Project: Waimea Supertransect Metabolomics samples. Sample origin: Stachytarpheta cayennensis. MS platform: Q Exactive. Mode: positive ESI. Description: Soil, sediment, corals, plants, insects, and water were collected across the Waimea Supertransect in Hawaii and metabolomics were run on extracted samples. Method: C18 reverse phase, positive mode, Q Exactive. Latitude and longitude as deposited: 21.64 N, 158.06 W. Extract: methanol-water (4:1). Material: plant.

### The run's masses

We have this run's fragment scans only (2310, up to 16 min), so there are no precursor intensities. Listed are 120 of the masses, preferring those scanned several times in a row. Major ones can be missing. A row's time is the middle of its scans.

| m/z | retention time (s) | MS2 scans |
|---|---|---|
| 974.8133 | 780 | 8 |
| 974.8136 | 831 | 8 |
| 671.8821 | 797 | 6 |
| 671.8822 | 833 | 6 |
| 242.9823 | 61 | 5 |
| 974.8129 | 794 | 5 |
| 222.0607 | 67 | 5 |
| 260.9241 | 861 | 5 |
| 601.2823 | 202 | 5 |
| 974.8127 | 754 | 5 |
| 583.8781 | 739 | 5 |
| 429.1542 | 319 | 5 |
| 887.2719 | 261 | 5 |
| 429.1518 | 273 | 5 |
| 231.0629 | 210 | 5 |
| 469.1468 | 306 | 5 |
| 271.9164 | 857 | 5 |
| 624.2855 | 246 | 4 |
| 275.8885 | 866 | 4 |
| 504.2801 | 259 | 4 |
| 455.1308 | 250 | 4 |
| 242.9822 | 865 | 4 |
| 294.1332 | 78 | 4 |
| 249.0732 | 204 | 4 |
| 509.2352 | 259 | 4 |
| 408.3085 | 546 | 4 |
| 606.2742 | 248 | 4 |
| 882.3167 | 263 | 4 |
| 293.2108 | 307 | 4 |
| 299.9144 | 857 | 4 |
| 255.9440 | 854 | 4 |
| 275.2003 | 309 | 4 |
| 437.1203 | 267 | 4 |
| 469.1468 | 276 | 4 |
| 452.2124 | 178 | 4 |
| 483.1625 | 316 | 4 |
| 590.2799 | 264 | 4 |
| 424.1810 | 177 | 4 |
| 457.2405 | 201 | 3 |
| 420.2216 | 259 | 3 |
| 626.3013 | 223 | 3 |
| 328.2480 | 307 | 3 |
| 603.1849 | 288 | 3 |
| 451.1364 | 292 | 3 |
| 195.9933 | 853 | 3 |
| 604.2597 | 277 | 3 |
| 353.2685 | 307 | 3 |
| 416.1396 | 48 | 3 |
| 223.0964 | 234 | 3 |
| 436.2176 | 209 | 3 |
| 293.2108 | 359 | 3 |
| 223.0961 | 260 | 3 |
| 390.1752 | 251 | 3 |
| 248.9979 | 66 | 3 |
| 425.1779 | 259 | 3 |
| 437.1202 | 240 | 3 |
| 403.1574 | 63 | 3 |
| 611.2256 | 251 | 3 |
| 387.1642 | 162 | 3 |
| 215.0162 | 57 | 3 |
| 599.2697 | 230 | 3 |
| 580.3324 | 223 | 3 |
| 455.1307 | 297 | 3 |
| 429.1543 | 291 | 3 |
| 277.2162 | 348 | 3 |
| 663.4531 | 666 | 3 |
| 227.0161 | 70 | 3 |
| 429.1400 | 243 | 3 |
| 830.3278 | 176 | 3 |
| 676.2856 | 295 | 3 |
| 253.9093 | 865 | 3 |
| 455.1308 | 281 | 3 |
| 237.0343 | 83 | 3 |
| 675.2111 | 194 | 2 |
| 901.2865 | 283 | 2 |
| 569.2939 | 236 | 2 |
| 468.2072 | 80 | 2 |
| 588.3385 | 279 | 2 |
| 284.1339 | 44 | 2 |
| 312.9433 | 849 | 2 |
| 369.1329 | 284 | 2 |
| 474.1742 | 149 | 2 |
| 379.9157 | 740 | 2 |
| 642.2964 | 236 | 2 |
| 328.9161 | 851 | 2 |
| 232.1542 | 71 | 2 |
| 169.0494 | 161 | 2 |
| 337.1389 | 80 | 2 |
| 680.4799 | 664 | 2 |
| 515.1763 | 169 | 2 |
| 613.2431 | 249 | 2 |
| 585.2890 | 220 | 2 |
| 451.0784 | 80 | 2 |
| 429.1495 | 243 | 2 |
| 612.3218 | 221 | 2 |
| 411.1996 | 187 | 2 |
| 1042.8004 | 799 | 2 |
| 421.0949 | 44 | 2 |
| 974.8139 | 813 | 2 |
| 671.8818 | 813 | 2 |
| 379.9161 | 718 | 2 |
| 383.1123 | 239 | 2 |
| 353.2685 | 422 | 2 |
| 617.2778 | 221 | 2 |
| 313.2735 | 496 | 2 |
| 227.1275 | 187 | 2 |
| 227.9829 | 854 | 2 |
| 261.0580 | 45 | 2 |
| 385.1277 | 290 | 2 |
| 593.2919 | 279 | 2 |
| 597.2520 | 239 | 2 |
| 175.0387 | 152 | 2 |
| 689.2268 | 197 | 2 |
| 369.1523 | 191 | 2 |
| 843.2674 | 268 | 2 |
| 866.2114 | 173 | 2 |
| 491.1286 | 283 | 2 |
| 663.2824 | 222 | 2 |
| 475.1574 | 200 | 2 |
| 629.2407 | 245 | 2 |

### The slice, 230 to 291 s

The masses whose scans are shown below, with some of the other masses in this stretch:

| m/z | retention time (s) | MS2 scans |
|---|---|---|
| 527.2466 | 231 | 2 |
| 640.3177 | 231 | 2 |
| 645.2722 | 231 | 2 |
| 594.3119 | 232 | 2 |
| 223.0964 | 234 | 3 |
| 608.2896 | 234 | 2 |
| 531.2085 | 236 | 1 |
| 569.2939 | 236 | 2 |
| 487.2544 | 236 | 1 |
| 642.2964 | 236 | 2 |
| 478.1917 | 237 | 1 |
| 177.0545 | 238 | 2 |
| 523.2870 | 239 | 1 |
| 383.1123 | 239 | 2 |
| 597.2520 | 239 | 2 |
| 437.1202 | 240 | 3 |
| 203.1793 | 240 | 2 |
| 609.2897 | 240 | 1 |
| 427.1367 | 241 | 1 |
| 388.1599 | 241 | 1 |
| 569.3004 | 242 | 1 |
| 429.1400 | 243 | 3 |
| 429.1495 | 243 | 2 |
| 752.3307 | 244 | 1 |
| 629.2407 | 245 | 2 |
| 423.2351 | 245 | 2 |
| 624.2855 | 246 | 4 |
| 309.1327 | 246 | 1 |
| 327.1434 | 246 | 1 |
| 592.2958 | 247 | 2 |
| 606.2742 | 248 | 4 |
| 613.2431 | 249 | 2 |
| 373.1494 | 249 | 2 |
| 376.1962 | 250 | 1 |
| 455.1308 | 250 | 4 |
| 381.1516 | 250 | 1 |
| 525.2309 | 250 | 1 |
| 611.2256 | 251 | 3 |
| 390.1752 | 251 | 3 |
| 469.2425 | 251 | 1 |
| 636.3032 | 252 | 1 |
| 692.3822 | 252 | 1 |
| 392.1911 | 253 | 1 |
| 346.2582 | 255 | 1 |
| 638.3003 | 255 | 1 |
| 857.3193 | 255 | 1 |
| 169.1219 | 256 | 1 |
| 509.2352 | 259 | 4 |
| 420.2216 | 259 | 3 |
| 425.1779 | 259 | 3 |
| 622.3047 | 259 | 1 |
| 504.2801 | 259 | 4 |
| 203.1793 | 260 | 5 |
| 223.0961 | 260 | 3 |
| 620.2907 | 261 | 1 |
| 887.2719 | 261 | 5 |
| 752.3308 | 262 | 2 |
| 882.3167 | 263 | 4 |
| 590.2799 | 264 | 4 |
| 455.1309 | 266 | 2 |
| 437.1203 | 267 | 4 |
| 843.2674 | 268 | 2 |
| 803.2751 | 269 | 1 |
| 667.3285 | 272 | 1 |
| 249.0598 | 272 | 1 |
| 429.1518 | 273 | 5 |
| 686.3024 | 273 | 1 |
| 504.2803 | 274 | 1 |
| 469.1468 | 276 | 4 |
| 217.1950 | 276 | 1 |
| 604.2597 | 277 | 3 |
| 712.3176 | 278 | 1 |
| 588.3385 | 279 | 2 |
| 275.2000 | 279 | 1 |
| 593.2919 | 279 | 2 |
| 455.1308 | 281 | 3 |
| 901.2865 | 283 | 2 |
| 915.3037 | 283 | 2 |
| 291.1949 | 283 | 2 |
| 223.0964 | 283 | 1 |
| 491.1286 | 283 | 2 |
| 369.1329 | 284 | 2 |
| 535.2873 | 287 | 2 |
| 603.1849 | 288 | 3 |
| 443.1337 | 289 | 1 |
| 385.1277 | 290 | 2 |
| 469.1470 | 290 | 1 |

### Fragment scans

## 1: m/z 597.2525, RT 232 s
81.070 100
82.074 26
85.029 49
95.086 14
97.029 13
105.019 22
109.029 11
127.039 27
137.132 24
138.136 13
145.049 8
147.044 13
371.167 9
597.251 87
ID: Low-mass fragments fit 145.049 C6H9O4+, 137.132 C10H17+, 127.039 C6H7O3+, 109.029 C6H5O2+, 105.019 C3H5O4+, 97.029 C5H5O2+, 95.086 C7H11+, 85.029 C4H5O2+. No formula scored well. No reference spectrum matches.

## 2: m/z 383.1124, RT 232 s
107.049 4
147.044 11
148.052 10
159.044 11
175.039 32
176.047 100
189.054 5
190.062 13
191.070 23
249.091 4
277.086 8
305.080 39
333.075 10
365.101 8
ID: Composition C21H19O7+; not identified further.
Peak formulas, by exact mass:
m/z 365.101 C21H17O6+
m/z 333.075 C20H13O5+
m/z 305.080 C19H13O4+
m/z 277.086 C18H13O3+
m/z 191.070 C11H11O3+
m/z 190.062 C11H10O3+•
m/z 189.054 C11H9O3+
m/z 176.047 C10H8O3+•
m/z 175.039 C10H7O3+
m/z 159.044 C10H7O2+
m/z 148.052 C9H8O2+•
m/z 147.044 C9H7O2+

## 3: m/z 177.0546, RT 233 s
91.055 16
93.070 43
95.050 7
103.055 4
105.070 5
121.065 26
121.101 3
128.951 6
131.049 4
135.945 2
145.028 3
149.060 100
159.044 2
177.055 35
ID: Composition C10H9O3+; not identified further. Class: Benzofurans.
Peak formulas, by exact mass:
m/z 177.055 C10H9O3+ precursor
m/z 149.060 C9H9O2+
m/z 131.049 C9H7O+
m/z 121.065 C8H9O+
m/z 105.070 C8H9+
m/z 95.050 C6H7O+
m/z 93.070 C7H9+
m/z 91.055 C7H7+

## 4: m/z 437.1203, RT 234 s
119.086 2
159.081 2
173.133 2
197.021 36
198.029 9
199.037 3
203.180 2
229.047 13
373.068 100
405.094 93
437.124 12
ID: Composition C22H22NaO8+; not identified further.
Peak formulas, by exact mass:
m/z 437.124 C22H22NaO8+ precursor
m/z 405.094 C21H18NaO7+
m/z 229.047 C11H10NaO4+
m/z 197.021 C10H6NaO3+

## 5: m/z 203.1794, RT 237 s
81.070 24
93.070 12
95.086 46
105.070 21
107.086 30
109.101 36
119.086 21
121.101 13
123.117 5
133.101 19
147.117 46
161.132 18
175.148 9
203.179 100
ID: Composition C15H23+; not identified further.
Peak formulas, by exact mass:
m/z 203.179 C15H23+ precursor
m/z 175.148 C13H19+
m/z 161.132 C12H17+
m/z 147.117 C11H15+
m/z 133.101 C10H13+
m/z 123.117 C9H15+
m/z 121.101 C9H13+
m/z 119.086 C9H11+
m/z 109.101 C8H13+
m/z 107.086 C8H11+
m/z 105.070 C8H9+
m/z 95.086 C7H11+
m/z 93.070 C7H9+
m/z 81.070 C6H9+

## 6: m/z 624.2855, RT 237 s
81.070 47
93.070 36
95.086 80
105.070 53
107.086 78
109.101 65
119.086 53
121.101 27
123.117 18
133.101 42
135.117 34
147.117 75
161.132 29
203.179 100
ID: Ion C27H46NO15+, likely [M+NH4]+ of C27H42O15; structure open.
Peak formulas, by exact mass:
m/z 203.179 C15H23+
m/z 161.132 C12H17+
m/z 147.117 C11H15+
m/z 135.117 C10H15+
m/z 133.101 C10H13+
m/z 123.117 C9H15+
m/z 121.101 C9H13+
m/z 119.086 C9H11+
m/z 109.101 C8H13+
m/z 107.086 C8H11+
m/z 105.070 C8H9+
m/z 95.086 C7H11+
m/z 93.070 C7H9+
m/z 81.070 C6H9+

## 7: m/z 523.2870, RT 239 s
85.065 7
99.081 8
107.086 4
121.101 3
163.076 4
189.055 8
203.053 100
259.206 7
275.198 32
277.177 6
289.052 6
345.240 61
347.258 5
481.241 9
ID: Tentative composition C26H44NaO9+.
Peak formulas, by exact mass:
m/z 481.241 C23H38NaO9+
m/z 347.258 C22H35O3+
m/z 345.240 C20H34NaO3+
m/z 277.177 C15H26NaO3+
m/z 275.198 C16H28NaO2+
m/z 259.206 C18H27O+
m/z 203.053 C6H12NaO6+
m/z 189.055 C11H9O3+
m/z 99.081 C6H11O+
m/z 85.065 C5H9O+

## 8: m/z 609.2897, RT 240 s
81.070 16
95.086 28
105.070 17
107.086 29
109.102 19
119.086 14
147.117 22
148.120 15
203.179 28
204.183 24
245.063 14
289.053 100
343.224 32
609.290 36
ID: Low-mass fragments fit 147.117 C11H15+, 119.086 C9H11+, 109.102 C8H13+, 107.086 C8H11+, 105.070 C8H9+, 95.086 C7H11+, 81.070 C6H9+. No formula scored well. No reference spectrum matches.

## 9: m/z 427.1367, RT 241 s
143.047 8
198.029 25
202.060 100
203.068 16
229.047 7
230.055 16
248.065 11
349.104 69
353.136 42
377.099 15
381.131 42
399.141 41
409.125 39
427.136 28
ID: Reads as calcium adduct ion (CaC15H28N2O8Na+).

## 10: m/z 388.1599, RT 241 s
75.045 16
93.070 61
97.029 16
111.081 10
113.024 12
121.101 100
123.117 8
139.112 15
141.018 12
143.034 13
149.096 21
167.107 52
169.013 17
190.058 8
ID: Ion C17H26NO9+, likely [M+NH4]+ of C17H22O9; structure open.
Peak formulas, by exact mass:
m/z 169.013 C7H5O5+
m/z 167.107 C10H15O2+
m/z 149.096 C10H13O+
m/z 143.034 C6H7O4+
m/z 141.018 C6H5O4+
m/z 139.112 C9H15O+
m/z 123.117 C9H15+
m/z 121.101 C9H13+
m/z 113.024 C5H5O3+
m/z 111.081 C7H11O+
m/z 97.029 C5H5O2+
m/z 93.070 C7H9+
m/z 75.045 C3H7O2+

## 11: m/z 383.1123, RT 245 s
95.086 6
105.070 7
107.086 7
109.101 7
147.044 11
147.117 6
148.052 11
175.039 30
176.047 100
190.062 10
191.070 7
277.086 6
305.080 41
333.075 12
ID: Ion C21H19O7+, likely [M+H]+ of C21H18O7; structure open.
Peak formulas, by exact mass:
m/z 333.075 C20H13O5+
m/z 305.080 C19H13O4+
m/z 277.086 C18H13O3+
m/z 191.070 C11H11O3+
m/z 176.047 C10H8O3+•
m/z 175.039 C10H7O3+
m/z 148.052 C9H8O2+•
m/z 147.044 C9H7O2+
m/z 107.086 C8H11+
m/z 105.070 C8H9+
m/z 95.086 C7H11+

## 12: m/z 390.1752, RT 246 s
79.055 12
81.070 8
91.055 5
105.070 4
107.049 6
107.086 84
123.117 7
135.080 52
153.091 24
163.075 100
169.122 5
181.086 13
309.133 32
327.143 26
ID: Composition C17H28NO9+; not identified further.
Peak formulas, by exact mass:
m/z 327.143 C16H23O7+
m/z 309.133 C16H21O6+
m/z 181.086 C10H13O3+
m/z 169.122 C10H17O2+
m/z 163.075 C10H11O2+
m/z 153.091 C9H13O2+
m/z 135.080 C9H11O+
m/z 123.117 C9H15+
m/z 107.086 C8H11+
m/z 107.049 C7H7O+
m/z 105.070 C8H9+
m/z 91.055 C7H7+
m/z 81.070 C6H9+
m/z 79.055 C6H7+

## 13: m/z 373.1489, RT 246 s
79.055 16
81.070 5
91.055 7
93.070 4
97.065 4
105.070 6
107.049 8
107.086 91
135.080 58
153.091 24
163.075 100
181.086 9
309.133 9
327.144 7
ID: Ion C17H25O9+, likely [M+H]+ of C17H24O9; structure open.
Peak formulas, by exact mass:
m/z 327.144 C16H23O7+
m/z 309.133 C16H21O6+
m/z 181.086 C10H13O3+
m/z 163.075 C10H11O2+
m/z 153.091 C9H13O2+
m/z 135.080 C9H11O+
m/z 107.086 C8H11+
m/z 107.049 C7H7O+
m/z 105.070 C8H9+
m/z 97.065 C6H9O+
m/z 93.070 C7H9+
m/z 91.055 C7H7+
m/z 81.070 C6H9+
m/z 79.055 C6H7+

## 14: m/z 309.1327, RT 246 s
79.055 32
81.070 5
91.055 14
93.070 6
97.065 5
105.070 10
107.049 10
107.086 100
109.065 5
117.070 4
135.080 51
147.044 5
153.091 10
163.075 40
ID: Composition C16H21O6+; not identified further.
Peak formulas, by exact mass:
m/z 163.075 C10H11O2+
m/z 153.091 C9H13O2+
m/z 147.044 C9H7O2+
m/z 135.080 C9H11O+
m/z 117.070 C9H9+
m/z 109.065 C7H9O+
m/z 107.086 C8H11+
m/z 107.049 C7H7O+
m/z 105.070 C8H9+
m/z 97.065 C6H9O+
m/z 93.070 C7H9+
m/z 91.055 C7H7+
m/z 81.070 C6H9+
m/z 79.055 C6H7+

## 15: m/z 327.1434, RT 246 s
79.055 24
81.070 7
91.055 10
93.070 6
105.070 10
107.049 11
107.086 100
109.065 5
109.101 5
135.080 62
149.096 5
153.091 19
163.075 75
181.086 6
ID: Composition C16H23O7+; not identified further.
Peak formulas, by exact mass:
m/z 181.086 C10H13O3+
m/z 163.075 C10H11O2+
m/z 153.091 C9H13O2+
m/z 149.096 C10H13O+
m/z 135.080 C9H11O+
m/z 109.101 C8H13+
m/z 109.065 C7H9O+
m/z 107.086 C8H11+
m/z 107.049 C7H7O+
m/z 105.070 C8H9+
m/z 93.070 C7H9+
m/z 91.055 C7H7+
m/z 81.070 C6H9+
m/z 79.055 C6H7+

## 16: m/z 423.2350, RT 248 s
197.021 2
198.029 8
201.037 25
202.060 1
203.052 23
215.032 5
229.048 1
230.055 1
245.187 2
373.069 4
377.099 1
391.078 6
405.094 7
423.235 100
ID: Ion C21H36NaO7+, likely [M+Na]+ of C21H36O7; structure open.
Peak formulas, by exact mass:
m/z 423.235 C21H36NaO7+ precursor
m/z 245.187 C15H26NaO+
m/z 203.052 C6H12NaO6+
m/z 201.037 C6H10NaO6+

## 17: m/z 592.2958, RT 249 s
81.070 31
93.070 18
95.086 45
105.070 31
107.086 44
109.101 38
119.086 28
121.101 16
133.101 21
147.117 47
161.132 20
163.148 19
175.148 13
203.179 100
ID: Ion C27H46NO13+, likely [M+NH4]+ of C27H42O13; structure open.
Peak formulas, by exact mass:
m/z 203.179 C15H23+
m/z 175.148 C13H19+
m/z 163.148 C12H19+
m/z 161.132 C12H17+
m/z 147.117 C11H15+
m/z 133.101 C10H13+
m/z 121.101 C9H13+
m/z 119.086 C9H11+
m/z 109.101 C8H13+
m/z 107.086 C8H11+
m/z 105.070 C8H9+
m/z 95.086 C7H11+
m/z 93.070 C7H9+
m/z 81.070 C6H9+

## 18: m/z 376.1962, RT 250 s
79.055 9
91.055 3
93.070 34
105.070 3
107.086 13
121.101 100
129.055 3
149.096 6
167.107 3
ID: Ion C17H30NO8+, likely [M+NH4]+ of C17H26O8; structure open.
Peak formulas, by exact mass:
m/z 149.096 C10H13O+
m/z 121.101 C9H13+
m/z 107.086 C8H11+
m/z 93.070 C7H9+
m/z 79.055 C6H7+

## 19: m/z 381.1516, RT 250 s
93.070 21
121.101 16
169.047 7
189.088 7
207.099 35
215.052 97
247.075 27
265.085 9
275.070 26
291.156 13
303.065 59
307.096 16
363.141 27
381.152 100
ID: Elutes with scan 18, and together they fit one molecule, C17H26O8, as [M+NH4]+ there and [M+Na]+ here. So this ion is probably C17H26NaO8+.
Peak formulas, by exact mass:
m/z 381.152 C17H26NaO8+ precursor
m/z 363.141 C17H24NaO7+
m/z 291.156 C15H24NaO4+
m/z 215.052 C7H12NaO6+
m/z 207.099 C10H16NaO3+
m/z 189.088 C10H14NaO2+
m/z 169.047 C6H10NaO4+
m/z 121.101 C9H13+
m/z 93.070 C7H9+

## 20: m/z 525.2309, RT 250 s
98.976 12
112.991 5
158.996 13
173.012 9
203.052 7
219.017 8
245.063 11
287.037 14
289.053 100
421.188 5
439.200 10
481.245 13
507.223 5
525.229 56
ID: Ion C24H38NaO11+, likely [M+Na]+ of C24H38O11; structure open.
Peak formulas, by exact mass:
m/z 525.229 C24H38NaO11+ precursor
m/z 289.053 C9H14NaO9+
m/z 287.037 C9H12NaO9+
m/z 245.063 C8H14NaO7+
m/z 203.052 C6H12NaO6+

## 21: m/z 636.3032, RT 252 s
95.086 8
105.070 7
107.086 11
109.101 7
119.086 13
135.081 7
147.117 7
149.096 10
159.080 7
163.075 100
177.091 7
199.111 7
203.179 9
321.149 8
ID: Low-mass fragments fit 159.080 C11H11O+, 149.096 C10H13O+, 147.117 C11H15+, 135.081 C9H11O+, 119.086 C9H11+, 109.101 C8H13+, 107.086 C8H11+, 105.070 C8H9+, 95.086 C7H11+. No formula scored well. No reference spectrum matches.

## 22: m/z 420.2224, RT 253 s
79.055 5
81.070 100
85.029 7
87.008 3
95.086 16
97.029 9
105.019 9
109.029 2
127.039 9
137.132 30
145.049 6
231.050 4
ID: Ion C19H34NO9+, likely [M+NH4]+ of C19H30O9; structure open.
Structure candidates for C19H30O9 [M+NH4]+, most likely first:
C=CC(C)(CCC=C(C)C)OC1OC(COC(=O)CC(=O)O)C(O)C(O)C1O, p=0.44
CC(C)=CCCC(C)=CCOC1OC(COC(=O)CC(=O)O)C(O)C(O)C1O, p=0.33
none of these, p=0.23
Peak formulas, by exact mass:
m/z 231.050 C9H11O7+
m/z 145.049 C6H9O4+
m/z 137.132 C10H17+
m/z 127.039 C6H7O3+
m/z 105.019 C3H5O4+
m/z 97.029 C5H5O2+
m/z 95.086 C7H11+
m/z 85.029 C4H5O2+
m/z 81.070 C6H9+
m/z 79.055 C6H7+

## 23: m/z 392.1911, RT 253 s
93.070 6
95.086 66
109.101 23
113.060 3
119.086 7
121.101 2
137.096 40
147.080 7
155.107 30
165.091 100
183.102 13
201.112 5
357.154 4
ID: Ion C17H30NO9+, likely [M+NH4]+ of C17H26O9; structure open.
Peak formulas, by exact mass:
m/z 201.112 C10H17O4+
m/z 183.102 C10H15O3+
m/z 165.091 C10H13O2+
m/z 155.107 C9H15O2+
m/z 147.080 C10H11O+
m/z 137.096 C9H13O+
m/z 119.086 C9H11+
m/z 109.101 C8H13+
m/z 95.086 C7H11+
m/z 93.070 C7H9+

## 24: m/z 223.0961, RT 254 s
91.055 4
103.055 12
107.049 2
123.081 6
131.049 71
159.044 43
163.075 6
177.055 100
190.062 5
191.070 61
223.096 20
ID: Ion C12H15O4+, likely [M+H]+ of C12H14O4; structure open.
Structure candidates for C12H14O4 [M+H]+, most likely first:
dimethyl 2-benzylpropanedioate, COC(=O)C(Cc1ccccc1)C(=O)OC, p=0.06
dimethyl 3,3a,6,6a-tetrahydropentalene-1,4-dicarboxylate, COC(=O)C1=CCC2C(C(=O)OC)=CCC12, p=0.04
none of these, p=0.90
Peak formulas, by exact mass:
m/z 223.096 C12H15O4+ precursor
m/z 191.070 C11H11O3+
m/z 177.055 C10H9O3+
m/z 163.075 C10H11O2+
m/z 159.044 C10H7O2+
m/z 131.049 C9H7O+
m/z 123.081 C8H11O+
m/z 103.055 C8H7+

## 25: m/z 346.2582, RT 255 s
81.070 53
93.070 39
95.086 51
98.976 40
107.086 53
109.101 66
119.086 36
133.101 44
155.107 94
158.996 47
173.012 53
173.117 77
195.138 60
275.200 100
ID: Ion C18H36NO5+, likely [M+NH4]+ of C18H32O5; structure open. Class: Fatty Acyls.
Peak formulas, by exact mass:
m/z 275.200 C18H27O2+
m/z 173.117 C9H17O3+
m/z 155.107 C9H15O2+
m/z 133.101 C10H13+
m/z 119.086 C9H11+
m/z 109.101 C8H13+
m/z 107.086 C8H11+
m/z 95.086 C7H11+
m/z 93.070 C7H9+
m/z 81.070 C6H9+

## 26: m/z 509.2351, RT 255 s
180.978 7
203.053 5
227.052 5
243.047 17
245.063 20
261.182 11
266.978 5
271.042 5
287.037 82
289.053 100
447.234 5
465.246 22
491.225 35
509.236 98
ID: Ion C24H38NaO10+, likely [M+Na]+ of C24H38O10; structure open.
Peak formulas, by exact mass:
m/z 509.236 C24H38NaO10+ precursor
m/z 491.225 C24H36NaO9+
m/z 465.246 C23H38NaO8+
m/z 447.234 C23H36NaO7+
m/z 289.053 C9H14NaO9+
m/z 287.037 C9H12NaO9+
m/z 271.042 C9H12NaO8+
m/z 261.182 C15H26NaO2+
m/z 245.063 C8H14NaO7+
m/z 243.047 C8H12NaO7+
m/z 227.052 C8H12NaO6+
m/z 203.053 C6H12NaO6+

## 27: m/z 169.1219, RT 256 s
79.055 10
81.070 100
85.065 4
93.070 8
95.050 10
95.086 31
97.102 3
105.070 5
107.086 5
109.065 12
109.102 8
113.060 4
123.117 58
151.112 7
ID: Ion C10H17O2+, likely [M+H]+ of C10H16O2; structure open.
Structure candidates for C10H16O2 [M+H]+, most likely first:
Chrysanthemic acid, CC(C)=CC1C(C(=O)O)C1(C)C, p=0.07
CC1COC(=O)C2C(C)CCC12, p=0.07
none of these, p=0.86
Peak formulas, by exact mass:
m/z 151.112 C10H15O+
m/z 123.117 C9H15+
m/z 109.102 C8H13+
m/z 109.065 C7H9O+
m/z 107.086 C8H11+
m/z 105.070 C8H9+
m/z 95.086 C7H11+
m/z 95.050 C6H7O+
m/z 93.070 C7H9+
m/z 81.070 C6H9+
m/z 79.055 C6H7+

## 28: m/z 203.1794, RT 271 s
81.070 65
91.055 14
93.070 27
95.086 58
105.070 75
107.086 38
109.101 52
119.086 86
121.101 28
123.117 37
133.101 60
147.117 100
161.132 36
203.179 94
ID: Composition C15H23+; not identified further.
Peak formulas, by exact mass:
m/z 203.179 C15H23+ precursor
m/z 161.132 C12H17+
m/z 147.117 C11H15+
m/z 133.101 C10H13+
m/z 123.117 C9H15+
m/z 121.101 C9H13+
m/z 119.086 C9H11+
m/z 109.101 C8H13+
m/z 107.086 C8H11+
m/z 105.070 C8H9+
m/z 95.086 C7H11+
m/z 93.070 C7H9+
m/z 91.055 C7H7+
m/z 81.070 C6H9+

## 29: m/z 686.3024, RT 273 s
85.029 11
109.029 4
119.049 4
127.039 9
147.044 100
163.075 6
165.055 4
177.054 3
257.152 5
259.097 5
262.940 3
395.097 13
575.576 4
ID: Low-mass fragments fit 127.039 C6H7O3+. Ranked ion formulas (unconfirmed): C32H48NO15+ 0.28. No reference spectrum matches.

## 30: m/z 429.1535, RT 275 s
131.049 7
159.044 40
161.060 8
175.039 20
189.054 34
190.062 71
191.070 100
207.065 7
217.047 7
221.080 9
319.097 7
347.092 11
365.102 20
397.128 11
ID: Ion C23H25O8+, likely [M+H]+ of C23H24O8; structure open.
Structure candidates for C23H24O8 [M+H]+, most likely first:
COC(=O)C=Cc1ccc(OCOc2ccc(C=CC(=O)OC)cc2OC)c(OC)c1, p=0.18
COC(=O)C=Cc1cc(OC)c2c(c1)C(C(=O)OC)C(c1ccc(OC)c(OC)c1)O2, p=0.07
none of these, p=0.75
Peak formulas, by exact mass:
m/z 397.128 C22H21O7+
m/z 365.102 C21H17O6+
m/z 347.092 C21H15O5+
m/z 319.097 C20H15O4+
m/z 221.080 C12H13O4+
m/z 207.065 C11H11O4+
m/z 191.070 C11H11O3+
m/z 190.062 C11H10O3+•
m/z 189.054 C11H9O3+
m/z 175.039 C10H7O3+
m/z 161.060 C10H9O2+
m/z 159.044 C10H7O2+
m/z 131.049 C9H7O+

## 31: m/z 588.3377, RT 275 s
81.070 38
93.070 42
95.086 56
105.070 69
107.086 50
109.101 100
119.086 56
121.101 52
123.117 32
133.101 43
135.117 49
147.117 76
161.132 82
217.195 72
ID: Tentatively C=C1C(OC2OC(CO)C(O)C(O)C2O)CC2C(C)(C)C(O)CCC2(C)C1CCC(C)=CCOC(=O)CC(=O)O or a related isomer (C29H46O11, [M+NH4]+).
Structure candidates for C29H46O11 [M+NH4]+, most likely first:
C=C1C(OC2OC(CO)C(O)C(O)C2O)CC2C(C)(C)C(O)CCC2(C)C1CCC(C)=CCOC(=O)CC(=O)O, p=0.11
none of these, p=0.89
Peak formulas, by exact mass:
m/z 217.195 C16H25+
m/z 161.132 C12H17+
m/z 147.117 C11H15+
m/z 135.117 C10H15+
m/z 133.101 C10H13+
m/z 123.117 C9H15+
m/z 121.101 C9H13+
m/z 119.086 C9H11+
m/z 109.101 C8H13+
m/z 107.086 C8H11+
m/z 105.070 C8H9+
m/z 95.086 C7H11+
m/z 93.070 C7H9+
m/z 81.070 C6H9+

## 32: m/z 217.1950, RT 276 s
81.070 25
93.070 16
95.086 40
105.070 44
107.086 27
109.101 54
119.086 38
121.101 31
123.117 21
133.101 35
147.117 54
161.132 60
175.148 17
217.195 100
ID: Composition C16H25+; not identified further.
Peak formulas, by exact mass:
m/z 217.195 C16H25+ precursor
m/z 175.148 C13H19+
m/z 161.132 C12H17+
m/z 147.117 C11H15+
m/z 133.101 C10H13+
m/z 123.117 C9H15+
m/z 121.101 C9H13+
m/z 119.086 C9H11+
m/z 109.101 C8H13+
m/z 107.086 C8H11+
m/z 105.070 C8H9+
m/z 95.086 C7H11+
m/z 93.070 C7H9+
m/z 81.070 C6H9+

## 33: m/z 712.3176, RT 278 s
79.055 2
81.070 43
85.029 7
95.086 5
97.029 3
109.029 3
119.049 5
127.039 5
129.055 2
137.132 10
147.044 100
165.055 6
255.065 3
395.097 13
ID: Ion C34H50NO15+, likely [M+NH4]+ of C34H46O15; structure open.
Peak formulas, by exact mass:
m/z 395.097 C18H19O10+
m/z 165.055 C9H9O3+
m/z 147.044 C9H7O2+
m/z 137.132 C10H17+
m/z 127.039 C6H7O3+
m/z 119.049 C8H7O+
m/z 95.086 C7H11+
m/z 85.029 C4H5O2+
m/z 81.070 C6H9+

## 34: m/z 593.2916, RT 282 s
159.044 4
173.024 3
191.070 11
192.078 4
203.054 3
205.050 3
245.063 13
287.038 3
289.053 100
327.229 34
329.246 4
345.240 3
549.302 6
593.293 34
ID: Comes out with scan 31, and together they fit one molecule, C29H46O11, as [M+NH4]+ there and [M+Na]+ here. So this ion is probably C29H46NaO11+.
Peak formulas, by exact mass:
m/z 593.293 C29H46NaO11+ precursor
m/z 327.229 C20H32NaO2+
m/z 289.053 C9H14NaO9+
m/z 245.063 C8H14NaO7+
m/z 191.070 C11H11O3+
m/z 159.044 C10H7O2+

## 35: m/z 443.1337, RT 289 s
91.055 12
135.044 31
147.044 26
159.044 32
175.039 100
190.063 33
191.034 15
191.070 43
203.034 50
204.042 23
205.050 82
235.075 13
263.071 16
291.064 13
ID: C23H23O9+ fits the precursor's mass; [M+H]+ of C23H22O9. Structure not assigned.
Peak formulas, by exact mass:
m/z 291.064 C18H11O4+
m/z 263.071 C17H11O3+
m/z 235.075 C16H11O2+
m/z 205.050 C11H9O4+
m/z 204.042 C11H8O4+•
m/z 203.034 C11H7O4+
m/z 191.070 C11H11O3+
m/z 191.034 C10H7O4+
m/z 190.063 C11H10O3+•
m/z 175.039 C10H7O3+
m/z 159.044 C10H7O2+
m/z 147.044 C9H7O2+
m/z 135.044 C8H7O2+
m/z 91.055 C7H7+

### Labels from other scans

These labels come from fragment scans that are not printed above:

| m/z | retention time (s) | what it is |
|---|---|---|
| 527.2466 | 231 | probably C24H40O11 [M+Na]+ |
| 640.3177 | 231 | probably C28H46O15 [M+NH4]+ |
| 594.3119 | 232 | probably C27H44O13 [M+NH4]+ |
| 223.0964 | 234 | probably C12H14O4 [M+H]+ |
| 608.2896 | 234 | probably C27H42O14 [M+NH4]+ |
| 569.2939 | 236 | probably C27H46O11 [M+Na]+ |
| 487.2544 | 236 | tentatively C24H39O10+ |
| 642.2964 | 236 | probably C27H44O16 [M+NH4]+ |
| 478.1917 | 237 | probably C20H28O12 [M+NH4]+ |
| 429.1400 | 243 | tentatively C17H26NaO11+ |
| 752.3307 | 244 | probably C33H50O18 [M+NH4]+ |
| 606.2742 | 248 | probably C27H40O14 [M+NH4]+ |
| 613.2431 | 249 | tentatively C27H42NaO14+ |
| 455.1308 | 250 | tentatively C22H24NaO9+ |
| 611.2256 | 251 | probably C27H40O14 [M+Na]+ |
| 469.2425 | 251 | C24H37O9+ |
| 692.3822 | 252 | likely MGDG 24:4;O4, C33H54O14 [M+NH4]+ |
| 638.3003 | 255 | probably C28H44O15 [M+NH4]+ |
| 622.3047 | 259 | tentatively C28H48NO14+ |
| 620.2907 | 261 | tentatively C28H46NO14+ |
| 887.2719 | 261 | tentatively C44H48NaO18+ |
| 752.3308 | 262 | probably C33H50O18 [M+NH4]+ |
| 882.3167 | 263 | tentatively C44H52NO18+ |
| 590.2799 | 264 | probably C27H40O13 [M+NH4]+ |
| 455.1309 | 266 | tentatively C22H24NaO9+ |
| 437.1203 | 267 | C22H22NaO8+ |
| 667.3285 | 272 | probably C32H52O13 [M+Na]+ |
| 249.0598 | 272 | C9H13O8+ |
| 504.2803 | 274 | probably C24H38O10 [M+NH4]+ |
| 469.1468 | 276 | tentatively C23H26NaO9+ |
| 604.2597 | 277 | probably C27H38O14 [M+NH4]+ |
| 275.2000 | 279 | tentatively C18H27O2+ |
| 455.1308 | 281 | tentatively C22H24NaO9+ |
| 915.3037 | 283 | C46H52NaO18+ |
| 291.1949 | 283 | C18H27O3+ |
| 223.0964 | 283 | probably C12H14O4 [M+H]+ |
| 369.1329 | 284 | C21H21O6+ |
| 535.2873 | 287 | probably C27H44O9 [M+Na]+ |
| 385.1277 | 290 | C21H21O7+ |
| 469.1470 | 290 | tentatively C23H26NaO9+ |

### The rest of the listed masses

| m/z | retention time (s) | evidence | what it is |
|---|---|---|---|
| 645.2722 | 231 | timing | probably [M+Na]+ of the molecule that gives 640.3177 (C28H46O15) |
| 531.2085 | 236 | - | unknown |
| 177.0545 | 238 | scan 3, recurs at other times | C10H9O3+ (perhaps background, or a peak's tail) |
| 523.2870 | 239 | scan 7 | tentatively C26H44NaO9+ |
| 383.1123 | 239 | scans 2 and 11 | probably C21H18O7 [M+H]+ |
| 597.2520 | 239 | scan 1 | unknown |
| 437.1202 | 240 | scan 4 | C22H22NaO8+ |
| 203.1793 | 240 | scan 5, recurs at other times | C15H23+ (perhaps background, or a peak's tail) |
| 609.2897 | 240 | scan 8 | unknown |
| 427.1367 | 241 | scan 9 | probably a calcium adduct ion |
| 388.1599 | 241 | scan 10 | probably C17H22O9 [M+NH4]+ |
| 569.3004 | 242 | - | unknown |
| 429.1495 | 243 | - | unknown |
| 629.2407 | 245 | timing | probably [M+Na]+ of the molecule that gives 624.2855 (C27H42O15) |
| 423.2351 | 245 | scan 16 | probably C21H36O7 [M+Na]+ |
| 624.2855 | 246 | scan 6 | probably C27H42O15 [M+NH4]+ |
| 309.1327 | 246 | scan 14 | C16H21O6+ |
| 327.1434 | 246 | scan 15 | C16H23O7+ |
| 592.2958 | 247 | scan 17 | probably C27H42O13 [M+NH4]+ |
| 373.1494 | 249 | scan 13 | probably C17H24O9 [M+H]+ |
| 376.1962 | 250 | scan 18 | probably C17H26O8 [M+NH4]+ |
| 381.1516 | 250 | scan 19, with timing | probably [M+Na]+ of the molecule that gives 376.1962 (C17H26O8) |
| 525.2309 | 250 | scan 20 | probably C24H38O11 [M+Na]+ |
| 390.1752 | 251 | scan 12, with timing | probably [M+NH4]+ of the molecule that gives 373.1494 (C17H24O9) |
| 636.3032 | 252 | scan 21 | unknown |
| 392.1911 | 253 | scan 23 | probably C17H26O9 [M+NH4]+ |
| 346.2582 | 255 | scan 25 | probably C18H32O5 [M+NH4]+ |
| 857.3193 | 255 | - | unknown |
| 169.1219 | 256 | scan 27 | probably C10H16O2 [M+H]+ |
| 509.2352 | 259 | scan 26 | probably C24H38O10 [M+Na]+ |
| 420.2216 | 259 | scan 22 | probably C19H30O9 [M+NH4]+ |
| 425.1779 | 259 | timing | probably [M+Na]+ of the molecule that gives 420.2216 (C19H30O9) |
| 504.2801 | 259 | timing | probably [M+NH4]+ of the molecule that gives 509.2352 (C24H38O10) |
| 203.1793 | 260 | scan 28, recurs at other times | C15H23+ (perhaps background, or a peak's tail) |
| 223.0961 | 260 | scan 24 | probably C12H14O4 [M+H]+ |
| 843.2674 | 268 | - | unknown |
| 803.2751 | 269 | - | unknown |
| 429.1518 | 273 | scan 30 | probably C23H24O8 [M+H]+ |
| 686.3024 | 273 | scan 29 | unknown |
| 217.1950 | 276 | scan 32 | C16H25+ |
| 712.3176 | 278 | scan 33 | probably C34H46O15 [M+NH4]+ |
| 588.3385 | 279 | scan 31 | tentatively C=C1C(OC2OC(CO)C(O)C(O)C2O)CC2C(C)(C)C(O)CCC2(C)C1CCC(C)=CCOC(=O)CC(=O)O or an isomer, C29H46O11 [M+NH4]+ |
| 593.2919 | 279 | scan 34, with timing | probably [M+Na]+ of the molecule that gives 588.3385 (C29H46O11) |
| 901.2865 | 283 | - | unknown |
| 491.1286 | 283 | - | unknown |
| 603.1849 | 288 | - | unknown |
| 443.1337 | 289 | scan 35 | probably C23H22O9 [M+H]+ |

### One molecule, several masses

- At 231 s, 2 masses probably come from one molecule, C28H46O15: 640.3177 [M+NH4]+ and 645.2722 [M+Na]+.
- At 246 s, 2 masses probably come from one molecule, C27H42O15: 624.2855 [M+NH4]+ and 629.2407 [M+Na]+.
- At 249 s, 2 masses probably come from one molecule, C17H24O9: 373.1494 [M+H]+ and 390.1752 [M+NH4]+.
- At 250 s, 2 masses probably come from one molecule, C17H26O8: 376.1962 [M+NH4]+ and 381.1516 [M+Na]+.
- At 259 s, 2 masses probably come from one molecule, C24H38O10: 509.2352 [M+Na]+ and 504.2801 [M+NH4]+.
- At 259 s, 2 masses probably come from one molecule, C19H30O9: 420.2216 [M+NH4]+ and 425.1779 [M+Na]+.
- At 279 s, 2 masses probably come from one molecule, tentatively C=C1C(OC2OC(CO)C(O)C(O)C2O)CC2C(C)(C)C(O)CCC2(C)C1CCC(C)=CCOC(=O)CC(=O)O or an isomer (C29H46O11): 588.3385 [M+NH4]+ and 593.2919 [M+Na]+.